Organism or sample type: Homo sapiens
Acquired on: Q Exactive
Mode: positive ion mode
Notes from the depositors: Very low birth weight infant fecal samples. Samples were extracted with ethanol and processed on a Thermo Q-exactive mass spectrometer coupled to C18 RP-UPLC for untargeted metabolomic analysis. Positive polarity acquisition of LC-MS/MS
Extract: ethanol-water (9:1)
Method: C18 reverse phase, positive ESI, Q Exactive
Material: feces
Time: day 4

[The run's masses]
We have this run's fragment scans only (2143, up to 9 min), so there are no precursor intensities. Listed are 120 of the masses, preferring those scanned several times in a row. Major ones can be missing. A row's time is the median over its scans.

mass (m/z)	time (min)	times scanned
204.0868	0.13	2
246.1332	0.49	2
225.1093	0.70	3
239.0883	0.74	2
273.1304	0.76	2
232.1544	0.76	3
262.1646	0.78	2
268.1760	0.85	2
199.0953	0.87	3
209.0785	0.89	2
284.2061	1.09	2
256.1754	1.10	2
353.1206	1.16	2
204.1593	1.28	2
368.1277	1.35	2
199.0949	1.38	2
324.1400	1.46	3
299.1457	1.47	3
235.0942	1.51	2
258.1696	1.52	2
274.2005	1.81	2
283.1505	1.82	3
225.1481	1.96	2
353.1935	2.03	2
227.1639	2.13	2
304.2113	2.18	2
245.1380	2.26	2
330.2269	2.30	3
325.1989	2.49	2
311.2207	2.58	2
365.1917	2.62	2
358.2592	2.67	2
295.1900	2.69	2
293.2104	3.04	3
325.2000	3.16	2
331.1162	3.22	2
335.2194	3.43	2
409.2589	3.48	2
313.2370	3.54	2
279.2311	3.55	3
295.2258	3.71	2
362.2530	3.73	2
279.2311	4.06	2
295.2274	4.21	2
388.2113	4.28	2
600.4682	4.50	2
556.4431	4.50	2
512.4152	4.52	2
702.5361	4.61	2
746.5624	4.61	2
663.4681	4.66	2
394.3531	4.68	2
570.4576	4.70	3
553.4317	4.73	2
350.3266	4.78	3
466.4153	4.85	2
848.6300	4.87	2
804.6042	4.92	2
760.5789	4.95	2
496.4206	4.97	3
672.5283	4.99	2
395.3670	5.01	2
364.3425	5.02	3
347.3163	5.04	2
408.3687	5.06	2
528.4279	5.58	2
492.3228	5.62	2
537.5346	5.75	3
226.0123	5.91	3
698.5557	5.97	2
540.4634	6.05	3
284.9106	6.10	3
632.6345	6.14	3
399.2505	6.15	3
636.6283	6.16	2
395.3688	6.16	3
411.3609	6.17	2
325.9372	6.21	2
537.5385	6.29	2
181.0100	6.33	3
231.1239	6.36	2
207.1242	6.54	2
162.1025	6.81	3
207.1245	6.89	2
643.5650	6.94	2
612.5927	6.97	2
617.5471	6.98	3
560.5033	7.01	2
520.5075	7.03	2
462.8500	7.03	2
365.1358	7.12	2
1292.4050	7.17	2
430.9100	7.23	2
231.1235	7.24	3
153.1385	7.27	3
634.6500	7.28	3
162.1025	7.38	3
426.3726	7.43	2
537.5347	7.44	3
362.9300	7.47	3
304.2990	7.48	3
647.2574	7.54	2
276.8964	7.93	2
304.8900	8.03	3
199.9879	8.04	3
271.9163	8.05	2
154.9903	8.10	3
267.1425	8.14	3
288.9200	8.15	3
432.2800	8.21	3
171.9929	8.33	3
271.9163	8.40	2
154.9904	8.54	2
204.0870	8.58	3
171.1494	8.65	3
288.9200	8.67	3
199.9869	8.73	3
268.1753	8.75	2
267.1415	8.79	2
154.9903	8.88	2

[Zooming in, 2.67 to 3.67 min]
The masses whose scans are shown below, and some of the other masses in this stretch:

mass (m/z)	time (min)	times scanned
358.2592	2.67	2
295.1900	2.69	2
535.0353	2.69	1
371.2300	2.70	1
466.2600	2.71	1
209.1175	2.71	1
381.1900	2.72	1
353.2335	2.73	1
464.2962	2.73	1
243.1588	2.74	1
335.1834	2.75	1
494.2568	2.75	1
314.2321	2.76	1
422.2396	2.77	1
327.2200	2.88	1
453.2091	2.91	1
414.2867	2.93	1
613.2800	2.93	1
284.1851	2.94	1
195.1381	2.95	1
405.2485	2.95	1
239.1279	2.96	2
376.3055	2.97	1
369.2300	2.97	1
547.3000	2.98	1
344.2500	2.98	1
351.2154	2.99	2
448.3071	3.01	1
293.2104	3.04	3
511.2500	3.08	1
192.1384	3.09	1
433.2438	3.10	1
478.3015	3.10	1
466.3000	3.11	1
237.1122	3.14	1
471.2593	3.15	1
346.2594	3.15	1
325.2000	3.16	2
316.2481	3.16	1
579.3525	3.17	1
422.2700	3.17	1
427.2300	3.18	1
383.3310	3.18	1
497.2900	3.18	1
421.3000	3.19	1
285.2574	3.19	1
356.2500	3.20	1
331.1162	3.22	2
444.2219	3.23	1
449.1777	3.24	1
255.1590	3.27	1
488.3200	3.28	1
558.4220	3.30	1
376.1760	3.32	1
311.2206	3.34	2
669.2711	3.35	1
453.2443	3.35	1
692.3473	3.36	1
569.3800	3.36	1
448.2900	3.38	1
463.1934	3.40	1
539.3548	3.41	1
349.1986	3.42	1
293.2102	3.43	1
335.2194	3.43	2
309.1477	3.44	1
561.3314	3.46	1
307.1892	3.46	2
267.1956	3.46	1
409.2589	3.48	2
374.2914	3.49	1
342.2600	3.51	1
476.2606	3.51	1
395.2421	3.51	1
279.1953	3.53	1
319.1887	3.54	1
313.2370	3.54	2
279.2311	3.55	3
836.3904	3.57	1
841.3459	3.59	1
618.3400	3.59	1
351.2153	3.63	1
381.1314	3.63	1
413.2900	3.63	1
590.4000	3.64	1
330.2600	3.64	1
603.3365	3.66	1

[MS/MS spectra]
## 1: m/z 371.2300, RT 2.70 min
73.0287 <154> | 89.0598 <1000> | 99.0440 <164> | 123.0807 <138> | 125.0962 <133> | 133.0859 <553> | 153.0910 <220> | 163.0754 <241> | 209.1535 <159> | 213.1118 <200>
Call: [M+H]+ of C16H34O9; a weak lead is Octaethylene glycol, OCCOCCOCCOCCOCCOCCOCCOCCO or something close to it. This scan alone may not settle the call. Confidence 0.67.
Possible structures for C16H34O9 [M+H]+ (probability):
Octaethylene glycol, OCCOCCOCCOCCOCCOCCOCCOCCO (0.36)
something else (0.64)
Assigned peaks:
209.1535 = C13H21O2+
163.0754 = C10H11O2+
153.0910 = C9H13O2+
133.0859 = C6H13O3+
125.0962 = C8H13O+
123.0807 = C8H11O+
99.0440 = C5H7O2+
89.0598 = C4H9O2+
73.0287 = C3H5O2+

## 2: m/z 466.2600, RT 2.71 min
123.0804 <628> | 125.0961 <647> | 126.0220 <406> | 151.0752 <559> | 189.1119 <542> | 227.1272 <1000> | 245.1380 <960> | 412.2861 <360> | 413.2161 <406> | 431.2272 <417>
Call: Tentative formulas, best first: C25H40NO5S+ 0.35.

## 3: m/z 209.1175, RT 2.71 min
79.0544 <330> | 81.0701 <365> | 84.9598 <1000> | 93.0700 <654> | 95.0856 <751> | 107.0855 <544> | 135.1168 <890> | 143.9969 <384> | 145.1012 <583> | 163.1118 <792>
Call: Composition C12H17O3+; not identified further. Confidence 1.00.
Assigned peaks:
163.1118 = C11H15O+ (CH2O2 lost)
145.1012 = C11H13+ (CH2O2 + H2O lost)
135.1168 = C10H15+ (C2H2O3 lost)
107.0855 = C8H11+ (C4H6O3 lost)
95.0856 = C7H11+ (C5H6O3 lost)
93.0700 = C7H9+ (C5H8O3 lost)
81.0701 = C6H9+ (C6H8O3 lost)
79.0544 = C6H7+ (C6H10O3 lost)

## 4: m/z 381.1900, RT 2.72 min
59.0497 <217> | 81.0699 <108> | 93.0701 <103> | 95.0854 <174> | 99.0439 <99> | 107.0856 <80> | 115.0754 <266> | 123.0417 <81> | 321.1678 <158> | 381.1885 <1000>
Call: Best ion formula, uncertain: C20H29O7+. Confidence 0.59.
Assigned peaks:
381.1885 = C20H29O7+ (precursor)
321.1678 = C18H25O5+ (C2H4O2 lost)
115.0754 = C6H11O2+
107.0856 = C8H11+
99.0439 = C5H7O2+
95.0854 = C7H11+
93.0701 = C7H9+
81.0699 = C6H9+
59.0497 = C3H7O+

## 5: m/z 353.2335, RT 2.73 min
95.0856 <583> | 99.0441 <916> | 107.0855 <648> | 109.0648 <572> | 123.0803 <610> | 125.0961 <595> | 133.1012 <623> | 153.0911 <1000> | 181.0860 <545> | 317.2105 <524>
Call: C20H33O5+; most likely C20H32O5 as [M+H]+. No structure assigned. Confidence 0.76.
Assigned peaks:
317.2105 = C20H29O3+ (2 H2O lost)
181.0860 = C10H13O3+ (C10H20O2 lost)
153.0911 = C9H13O2+
133.1012 = C10H13+
125.0961 = C8H13O+
123.0803 = C8H11O+
109.0648 = C7H9O+
107.0855 = C8H11+
99.0441 = C5H7O2+
95.0856 = C7H11+

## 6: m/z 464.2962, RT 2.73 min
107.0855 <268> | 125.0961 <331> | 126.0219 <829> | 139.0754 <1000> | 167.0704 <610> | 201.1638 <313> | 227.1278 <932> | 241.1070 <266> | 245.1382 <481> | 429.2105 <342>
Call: Small ions: 107.0855 C8H11+.

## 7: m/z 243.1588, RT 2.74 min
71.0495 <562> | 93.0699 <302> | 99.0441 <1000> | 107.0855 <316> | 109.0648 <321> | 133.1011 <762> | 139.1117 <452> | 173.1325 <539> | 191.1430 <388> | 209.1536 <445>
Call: C13H23O4+; most likely C13H22O4 as [M+H]+. No structure assigned. Confidence 0.89.
Assigned peaks:
139.1117 = C9H15O+ (C4H8O3 lost)
133.1011 = C10H13+
109.0648 = C7H9O+ (C6H14O3 lost)
107.0855 = C8H11+ (C5H12O4 lost)
99.0441 = C5H7O2+ (C8H16O2 lost)
93.0699 = C7H9+ (C6H14O4 lost)
71.0495 = C4H7O+ (C9H16O3 lost)

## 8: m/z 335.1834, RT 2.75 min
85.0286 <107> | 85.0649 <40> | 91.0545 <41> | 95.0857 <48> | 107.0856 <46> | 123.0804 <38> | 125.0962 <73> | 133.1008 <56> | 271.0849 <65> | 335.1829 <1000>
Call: Small ions: 133.1008 C10H13+, 107.0856 C8H11+, 95.0857 C7H11+, 91.0545 C7H7+, 85.0286 C4H5O2+.

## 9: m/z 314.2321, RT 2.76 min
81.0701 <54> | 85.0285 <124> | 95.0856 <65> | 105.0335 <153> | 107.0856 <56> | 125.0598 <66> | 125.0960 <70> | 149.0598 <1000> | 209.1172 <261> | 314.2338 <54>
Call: Best ion formula, uncertain: C17H32NO4+. Confidence 0.59.
Assigned peaks:
314.2338 = C17H32NO4+ (precursor)
149.0598 = C9H9O2+
125.0960 = C8H13O+ (C9H19NO3 lost)
125.0598 = C7H9O2+ (C10H23NO2 lost)
107.0856 = C8H11+
105.0335 = C7H5O+
95.0856 = C7H11+
85.0285 = C4H5O2+
81.0701 = C6H9+

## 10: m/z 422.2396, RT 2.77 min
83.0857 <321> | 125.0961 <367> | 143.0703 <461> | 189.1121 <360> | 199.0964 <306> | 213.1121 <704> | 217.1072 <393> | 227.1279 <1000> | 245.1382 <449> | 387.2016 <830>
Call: Best ion formula, uncertain: C19H36NO9+.
Assigned peaks:
387.2016 = C19H31O8+ (H2O + NH3 lost)
245.1382 = C12H21O5+ (C7H15NO4 lost)
227.1279 = C12H19O4+ (C7H17NO5 lost)
217.1072 = C10H17O5+
213.1121 = C11H17O4+
199.0964 = C10H15O4+
189.1121 = C9H17O4+
143.0703 = C7H11O3+
125.0961 = C8H13O+
83.0857 = C6H11+

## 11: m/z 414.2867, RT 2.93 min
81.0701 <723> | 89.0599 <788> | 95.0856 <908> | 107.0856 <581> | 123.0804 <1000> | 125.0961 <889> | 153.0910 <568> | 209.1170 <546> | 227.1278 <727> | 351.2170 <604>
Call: Best ion formula, uncertain: C22H40NO6+. This scan alone may not settle the call. Confidence 0.84.
Assigned peaks:
351.2170 = C20H31O5+
227.1278 = C12H19O4+ (C10H21NO2 lost)
209.1170 = C12H17O3+
153.0910 = C9H13O2+
125.0961 = C8H13O+
123.0804 = C8H11O+
107.0856 = C8H11+
95.0856 = C7H11+
81.0701 = C6H9+

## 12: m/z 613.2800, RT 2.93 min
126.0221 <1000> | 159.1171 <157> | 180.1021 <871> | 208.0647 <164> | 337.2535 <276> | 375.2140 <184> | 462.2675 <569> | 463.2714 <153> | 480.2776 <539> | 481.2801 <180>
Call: Small ions: 159.1171 C12H15+.

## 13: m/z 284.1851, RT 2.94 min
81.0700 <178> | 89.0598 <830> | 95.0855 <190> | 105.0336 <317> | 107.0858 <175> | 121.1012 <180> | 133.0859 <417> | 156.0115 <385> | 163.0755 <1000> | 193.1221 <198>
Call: C15H26NO4+; most likely C15H22O4 as [M+NH4]+. No structure assigned. This scan alone may not settle the call. Confidence 0.86.
Assigned peaks:
193.1221 = C12H17O2+ (C3H9NO2 lost)
121.1012 = C9H13+ (C6H13NO4 lost)
107.0858 = C8H11+ (C7H15NO4 lost)
105.0336 = C7H5O+
95.0855 = C7H11+ (C8H15NO4 lost)
81.0700 = C6H9+

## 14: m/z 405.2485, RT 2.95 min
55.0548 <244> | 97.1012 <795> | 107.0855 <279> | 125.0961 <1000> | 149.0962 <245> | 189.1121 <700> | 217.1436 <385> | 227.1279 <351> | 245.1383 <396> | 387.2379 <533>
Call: Best ion formula, uncertain: C20H37O8+.
Assigned peaks:
387.2379 = C20H35O7+ (H2O lost)
245.1383 = C12H21O5+ (C8H16O3 lost)
227.1279 = C12H19O4+ (C8H18O4 lost)
217.1436 = C11H21O4+ (C9H16O4 lost)
189.1121 = C9H17O4+
149.0962 = C10H13O+
125.0961 = C8H13O+
107.0855 = C8H11+
97.1012 = C7H13+
55.0548 = C4H7+

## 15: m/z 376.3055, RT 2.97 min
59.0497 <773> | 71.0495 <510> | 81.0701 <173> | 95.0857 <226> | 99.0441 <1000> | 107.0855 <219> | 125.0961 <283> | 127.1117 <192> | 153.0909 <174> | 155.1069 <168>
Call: C20H42NO5+; most likely C20H38O5 as [M+NH4]+. No structure assigned. Confidence 0.81.
Assigned peaks:
155.1069 = C9H15O2+
153.0909 = C9H13O2+
127.1117 = C8H15O+
125.0961 = C8H13O+
107.0855 = C8H11+
99.0441 = C5H7O2+
95.0857 = C7H11+
81.0701 = C6H9+
71.0495 = C4H7O+
59.0497 = C3H7O+

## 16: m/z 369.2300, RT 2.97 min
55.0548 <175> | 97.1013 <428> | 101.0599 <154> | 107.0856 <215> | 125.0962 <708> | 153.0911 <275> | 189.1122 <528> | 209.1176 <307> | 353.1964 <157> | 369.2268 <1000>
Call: Small ions: 107.0856 C8H11+, 97.1013 C7H13+, 55.0548 C4H7+.

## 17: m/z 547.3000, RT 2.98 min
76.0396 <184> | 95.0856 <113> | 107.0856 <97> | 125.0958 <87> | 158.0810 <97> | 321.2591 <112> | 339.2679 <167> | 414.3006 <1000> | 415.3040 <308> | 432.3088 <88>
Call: Tentative formulas, best first: C29H43N2O8+ 0.13. Small ions: 107.0856 C8H11+, 95.0856 C7H11+, 76.0396 C2H6NO2+.

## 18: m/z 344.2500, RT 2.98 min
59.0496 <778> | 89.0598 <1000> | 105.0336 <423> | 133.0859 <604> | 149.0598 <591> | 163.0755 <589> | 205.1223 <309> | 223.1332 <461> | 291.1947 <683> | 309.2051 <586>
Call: Small ions: 89.0598 C4H9O2+, 59.0496 C3H7O+.

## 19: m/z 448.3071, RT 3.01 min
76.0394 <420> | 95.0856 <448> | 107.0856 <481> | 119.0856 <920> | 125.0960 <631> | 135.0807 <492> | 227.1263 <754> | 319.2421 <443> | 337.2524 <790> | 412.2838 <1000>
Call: Best ion formula, uncertain: C26H42NO5+. Confidence 0.90. Class: Steroids and steroid derivatives.
Assigned peaks:
412.2838 = C26H38NO3+ (2 H2O lost)
337.2524 = C24H33O+
319.2421 = C24H31+
135.0807 = C9H11O+
125.0960 = C8H13O+
119.0856 = C9H11+
107.0856 = C8H11+
95.0856 = C7H11+
76.0394 = C2H6NO2+

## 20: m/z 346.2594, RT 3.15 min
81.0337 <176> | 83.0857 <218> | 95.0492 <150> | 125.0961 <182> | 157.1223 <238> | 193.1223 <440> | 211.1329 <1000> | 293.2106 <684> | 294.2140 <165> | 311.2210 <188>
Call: C18H36NO5+; most likely C18H32O5 as [M+NH4]+. No structure assigned. Confidence 0.99.
Assigned peaks:
311.2210 = C18H31O4+ (H2O + NH3 lost)
293.2106 = C18H29O3+ (2 H2O + NH3 lost)
157.1223 = C9H17O2+ (C9H19NO3 lost)
125.0961 = C8H13O+
95.0492 = C6H7O+
83.0857 = C6H11+
81.0337 = C5H5O+

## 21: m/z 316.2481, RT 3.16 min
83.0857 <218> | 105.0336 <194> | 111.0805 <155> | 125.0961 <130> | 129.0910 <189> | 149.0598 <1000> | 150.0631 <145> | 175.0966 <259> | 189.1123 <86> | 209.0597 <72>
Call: Composition C17H34NO4+; not identified further. This scan alone may not settle the call. Confidence 0.98.
Assigned peaks:
189.1123 = C9H17O4+ (C8H17N lost)
175.0966 = C8H15O4+ (C9H19N lost)
149.0598 = C9H9O2+
129.0910 = C7H13O2+ (C10H21NO2 lost)
125.0961 = C8H13O+ (C9H21NO3 lost)
111.0805 = C7H11O+
105.0336 = C7H5O+
83.0857 = C6H11+

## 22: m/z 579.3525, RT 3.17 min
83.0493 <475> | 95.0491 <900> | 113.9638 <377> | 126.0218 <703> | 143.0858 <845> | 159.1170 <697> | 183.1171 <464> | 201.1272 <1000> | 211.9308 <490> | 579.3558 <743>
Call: Small ions: 159.1170 C12H15+, 143.0858 C11H11+, 83.0493 C5H7O+.

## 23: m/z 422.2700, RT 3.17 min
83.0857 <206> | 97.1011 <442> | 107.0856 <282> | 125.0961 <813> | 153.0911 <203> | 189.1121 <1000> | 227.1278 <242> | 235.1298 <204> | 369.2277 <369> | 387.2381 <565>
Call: Small ions: 107.0856 C8H11+, 97.1011 C7H13+, 83.0857 C6H11+.

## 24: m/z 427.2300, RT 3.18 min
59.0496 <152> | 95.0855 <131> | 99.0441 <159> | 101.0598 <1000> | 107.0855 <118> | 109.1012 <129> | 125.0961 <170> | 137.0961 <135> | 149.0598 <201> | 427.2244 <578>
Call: Tentative formulas, best first: C22H35O8+ 0.24; C26H35O3S+ 0.12. Small ions: 109.1012 C8H13+, 107.0855 C8H11+, 95.0855 C7H11+, 59.0496 C3H7O+.

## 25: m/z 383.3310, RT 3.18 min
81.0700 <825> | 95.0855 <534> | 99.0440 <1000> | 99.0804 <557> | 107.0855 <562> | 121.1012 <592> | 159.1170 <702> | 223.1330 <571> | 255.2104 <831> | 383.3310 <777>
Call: Best ion formula, uncertain: C27H43O+. Confidence 0.77.
Assigned peaks:
383.3310 = C27H43O+ (precursor)
255.2104 = C19H27+ (C8H16O lost)
159.1170 = C12H15+
121.1012 = C9H13+
107.0855 = C8H11+
99.0804 = C6H11O+
95.0855 = C7H11+
81.0700 = C6H9+

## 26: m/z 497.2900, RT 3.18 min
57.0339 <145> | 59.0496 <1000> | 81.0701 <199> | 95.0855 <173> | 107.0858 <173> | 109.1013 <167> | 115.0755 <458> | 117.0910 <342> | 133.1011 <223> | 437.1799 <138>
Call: Tentative formulas, best first: C30H41O6+ 0.64. If C30H41O6+: assigned product ions: 133.1011 C10H13+, 117.0910 C6H13O2+, 115.0755 C6H11O2+, 109.1013 C8H13+, 107.0858 C8H11+, 95.0855 C7H11+, 81.0701 C6H9+, 59.0496 C3H7O+, 57.0339 C3H5O+.

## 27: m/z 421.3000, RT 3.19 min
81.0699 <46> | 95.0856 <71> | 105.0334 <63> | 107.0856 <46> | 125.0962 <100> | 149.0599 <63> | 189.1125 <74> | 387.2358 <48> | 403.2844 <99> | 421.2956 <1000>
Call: Small ions: 107.0856 C8H11+, 95.0856 C7H11+, 81.0699 C6H9+.

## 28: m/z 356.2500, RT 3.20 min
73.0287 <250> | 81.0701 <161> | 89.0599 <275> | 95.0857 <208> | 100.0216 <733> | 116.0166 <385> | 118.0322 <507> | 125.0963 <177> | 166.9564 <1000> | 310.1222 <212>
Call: Small ions: 95.0857 C7H11+, 89.0599 C4H9O2+, 81.0701 C6H9+, 73.0287 C3H5O2+.

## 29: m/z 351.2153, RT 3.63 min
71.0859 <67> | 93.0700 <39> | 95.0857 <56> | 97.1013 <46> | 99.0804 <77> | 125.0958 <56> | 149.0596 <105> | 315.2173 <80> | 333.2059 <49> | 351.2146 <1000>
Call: Best ion formula, uncertain: C20H31O5+. This scan alone may not settle the call. Confidence 0.90.
Assigned peaks:
351.2146 = C20H31O5+ (precursor)
333.2059 = C20H29O4+ (H2O lost)
149.0596 = C9H9O2+
125.0958 = C8H13O+
99.0804 = C6H11O+
97.1013 = C7H13+
95.0857 = C7H11+
93.0700 = C7H9+
71.0859 = C5H11+

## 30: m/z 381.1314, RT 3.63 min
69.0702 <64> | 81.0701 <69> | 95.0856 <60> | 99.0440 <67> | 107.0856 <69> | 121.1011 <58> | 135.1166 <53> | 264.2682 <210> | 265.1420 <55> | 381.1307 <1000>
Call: C20H22NaO6+; most likely C20H22O6 as [M+Na]+. No structure assigned. This scan alone may not settle the call. Confidence 0.72.
Assigned peaks:
381.1307 = C20H22NaO6+ (precursor)
135.1166 = C10H15+
121.1011 = C9H13+
107.0856 = C8H11+
99.0440 = C5H7O2+
95.0856 = C7H11+
81.0701 = C6H9+
69.0702 = C5H9+

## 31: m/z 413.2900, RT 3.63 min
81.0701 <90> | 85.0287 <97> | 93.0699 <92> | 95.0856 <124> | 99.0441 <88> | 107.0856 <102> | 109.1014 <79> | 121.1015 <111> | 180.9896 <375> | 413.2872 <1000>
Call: Best ion formula, uncertain: C23H41O6+. This scan alone may not settle the call. Confidence 0.72.
Assigned peaks:
413.2872 = C23H41O6+ (precursor)
121.1015 = C9H13+
109.1014 = C8H13+
107.0856 = C8H11+
99.0441 = C5H7O2+
95.0856 = C7H11+
93.0699 = C7H9+
85.0287 = C4H5O2+
81.0701 = C6H9+

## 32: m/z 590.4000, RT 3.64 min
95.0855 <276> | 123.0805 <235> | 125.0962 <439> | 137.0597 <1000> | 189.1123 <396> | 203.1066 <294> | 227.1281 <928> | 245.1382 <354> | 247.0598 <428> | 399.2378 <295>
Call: Tentative formulas, best first: C29H56N3O9+ 0.14. Small ions: 95.0855 C7H11+.

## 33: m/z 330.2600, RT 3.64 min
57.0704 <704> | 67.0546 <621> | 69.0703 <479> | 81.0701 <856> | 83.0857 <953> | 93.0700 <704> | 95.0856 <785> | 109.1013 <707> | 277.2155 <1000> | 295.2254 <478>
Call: Small ions: 109.1013 C8H13+, 95.0856 C7H11+, 93.0700 C7H9+, 83.0857 C6H11+, 81.0701 C6H9+, 69.0703 C5H9+, 67.0546 C5H7+, 57.0704 C4H9+.

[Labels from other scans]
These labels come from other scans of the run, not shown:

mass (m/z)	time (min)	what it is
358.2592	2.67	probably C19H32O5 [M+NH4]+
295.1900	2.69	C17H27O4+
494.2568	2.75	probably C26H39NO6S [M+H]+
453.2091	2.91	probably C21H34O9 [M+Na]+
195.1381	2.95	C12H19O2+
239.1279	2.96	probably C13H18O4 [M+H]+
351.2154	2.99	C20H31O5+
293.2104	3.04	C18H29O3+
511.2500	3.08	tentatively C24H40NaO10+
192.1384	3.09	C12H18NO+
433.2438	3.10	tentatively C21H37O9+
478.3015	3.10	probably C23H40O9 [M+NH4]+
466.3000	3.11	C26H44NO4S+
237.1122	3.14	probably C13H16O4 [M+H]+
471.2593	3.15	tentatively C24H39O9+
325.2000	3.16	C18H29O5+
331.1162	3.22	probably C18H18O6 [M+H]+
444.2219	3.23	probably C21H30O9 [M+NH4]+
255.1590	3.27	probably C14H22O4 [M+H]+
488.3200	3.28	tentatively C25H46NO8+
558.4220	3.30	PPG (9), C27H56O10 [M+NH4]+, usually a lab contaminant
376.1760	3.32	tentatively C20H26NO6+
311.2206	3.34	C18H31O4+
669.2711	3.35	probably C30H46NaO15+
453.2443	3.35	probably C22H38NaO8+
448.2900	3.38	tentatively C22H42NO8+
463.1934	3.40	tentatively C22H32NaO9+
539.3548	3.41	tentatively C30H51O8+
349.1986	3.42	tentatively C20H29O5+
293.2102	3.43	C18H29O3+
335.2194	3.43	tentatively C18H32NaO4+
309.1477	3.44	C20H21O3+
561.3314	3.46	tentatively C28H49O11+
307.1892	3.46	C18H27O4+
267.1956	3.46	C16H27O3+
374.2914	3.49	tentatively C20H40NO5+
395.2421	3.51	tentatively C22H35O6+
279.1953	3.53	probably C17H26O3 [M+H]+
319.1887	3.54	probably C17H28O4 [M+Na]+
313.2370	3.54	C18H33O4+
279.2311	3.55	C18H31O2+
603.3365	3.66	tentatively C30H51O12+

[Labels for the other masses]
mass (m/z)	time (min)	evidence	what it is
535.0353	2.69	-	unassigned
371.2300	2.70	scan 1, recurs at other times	tentatively Octaethylene glycol or an isomer, C16H34O9 [M+H]+, usually a lab contaminant (perhaps background, or a peak's tail)
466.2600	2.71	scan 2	unassigned
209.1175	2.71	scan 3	C12H17O3+
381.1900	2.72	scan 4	tentatively C20H29O7+
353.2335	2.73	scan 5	probably C20H32O5 [M+H]+
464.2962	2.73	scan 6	unassigned
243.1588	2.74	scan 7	probably C13H22O4 [M+H]+
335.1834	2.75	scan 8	unassigned
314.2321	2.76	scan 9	tentatively C17H32NO4+
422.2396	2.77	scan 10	tentatively C19H36NO9+
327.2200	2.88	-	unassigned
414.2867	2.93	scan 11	tentatively C22H40NO6+
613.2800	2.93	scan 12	unassigned
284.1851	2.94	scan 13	probably C15H22O4 [M+NH4]+
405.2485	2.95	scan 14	tentatively C20H37O8+
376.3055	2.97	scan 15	probably C20H38O5 [M+NH4]+
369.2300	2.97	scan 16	unassigned
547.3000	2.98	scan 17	unassigned
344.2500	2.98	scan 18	unassigned
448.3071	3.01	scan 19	tentatively C26H42NO5+
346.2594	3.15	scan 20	probably C18H32O5 [M+NH4]+
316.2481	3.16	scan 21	probably C17H34NO4+
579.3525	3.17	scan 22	unassigned
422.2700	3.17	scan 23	unassigned
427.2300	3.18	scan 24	unassigned
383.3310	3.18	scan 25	tentatively C27H43O+
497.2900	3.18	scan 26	unassigned
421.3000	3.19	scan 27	unassigned
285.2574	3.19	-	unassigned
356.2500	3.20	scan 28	unassigned
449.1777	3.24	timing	probably [M+Na]+ of the molecule that gives 444.2219 (C21H30O9)
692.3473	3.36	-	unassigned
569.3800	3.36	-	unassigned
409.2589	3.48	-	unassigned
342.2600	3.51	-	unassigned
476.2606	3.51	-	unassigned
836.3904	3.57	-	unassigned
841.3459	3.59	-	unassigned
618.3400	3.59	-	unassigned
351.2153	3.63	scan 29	tentatively C20H31O5+
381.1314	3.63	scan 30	probably C20H22O6 [M+Na]+
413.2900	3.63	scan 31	tentatively C23H41O6+
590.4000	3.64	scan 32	unassigned
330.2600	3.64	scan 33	unassigned

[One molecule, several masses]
- At 3.23 min, 2 masses probably come from one molecule, C21H30O9: 444.2219 [M+NH4]+ and 449.1777 [M+Na]+.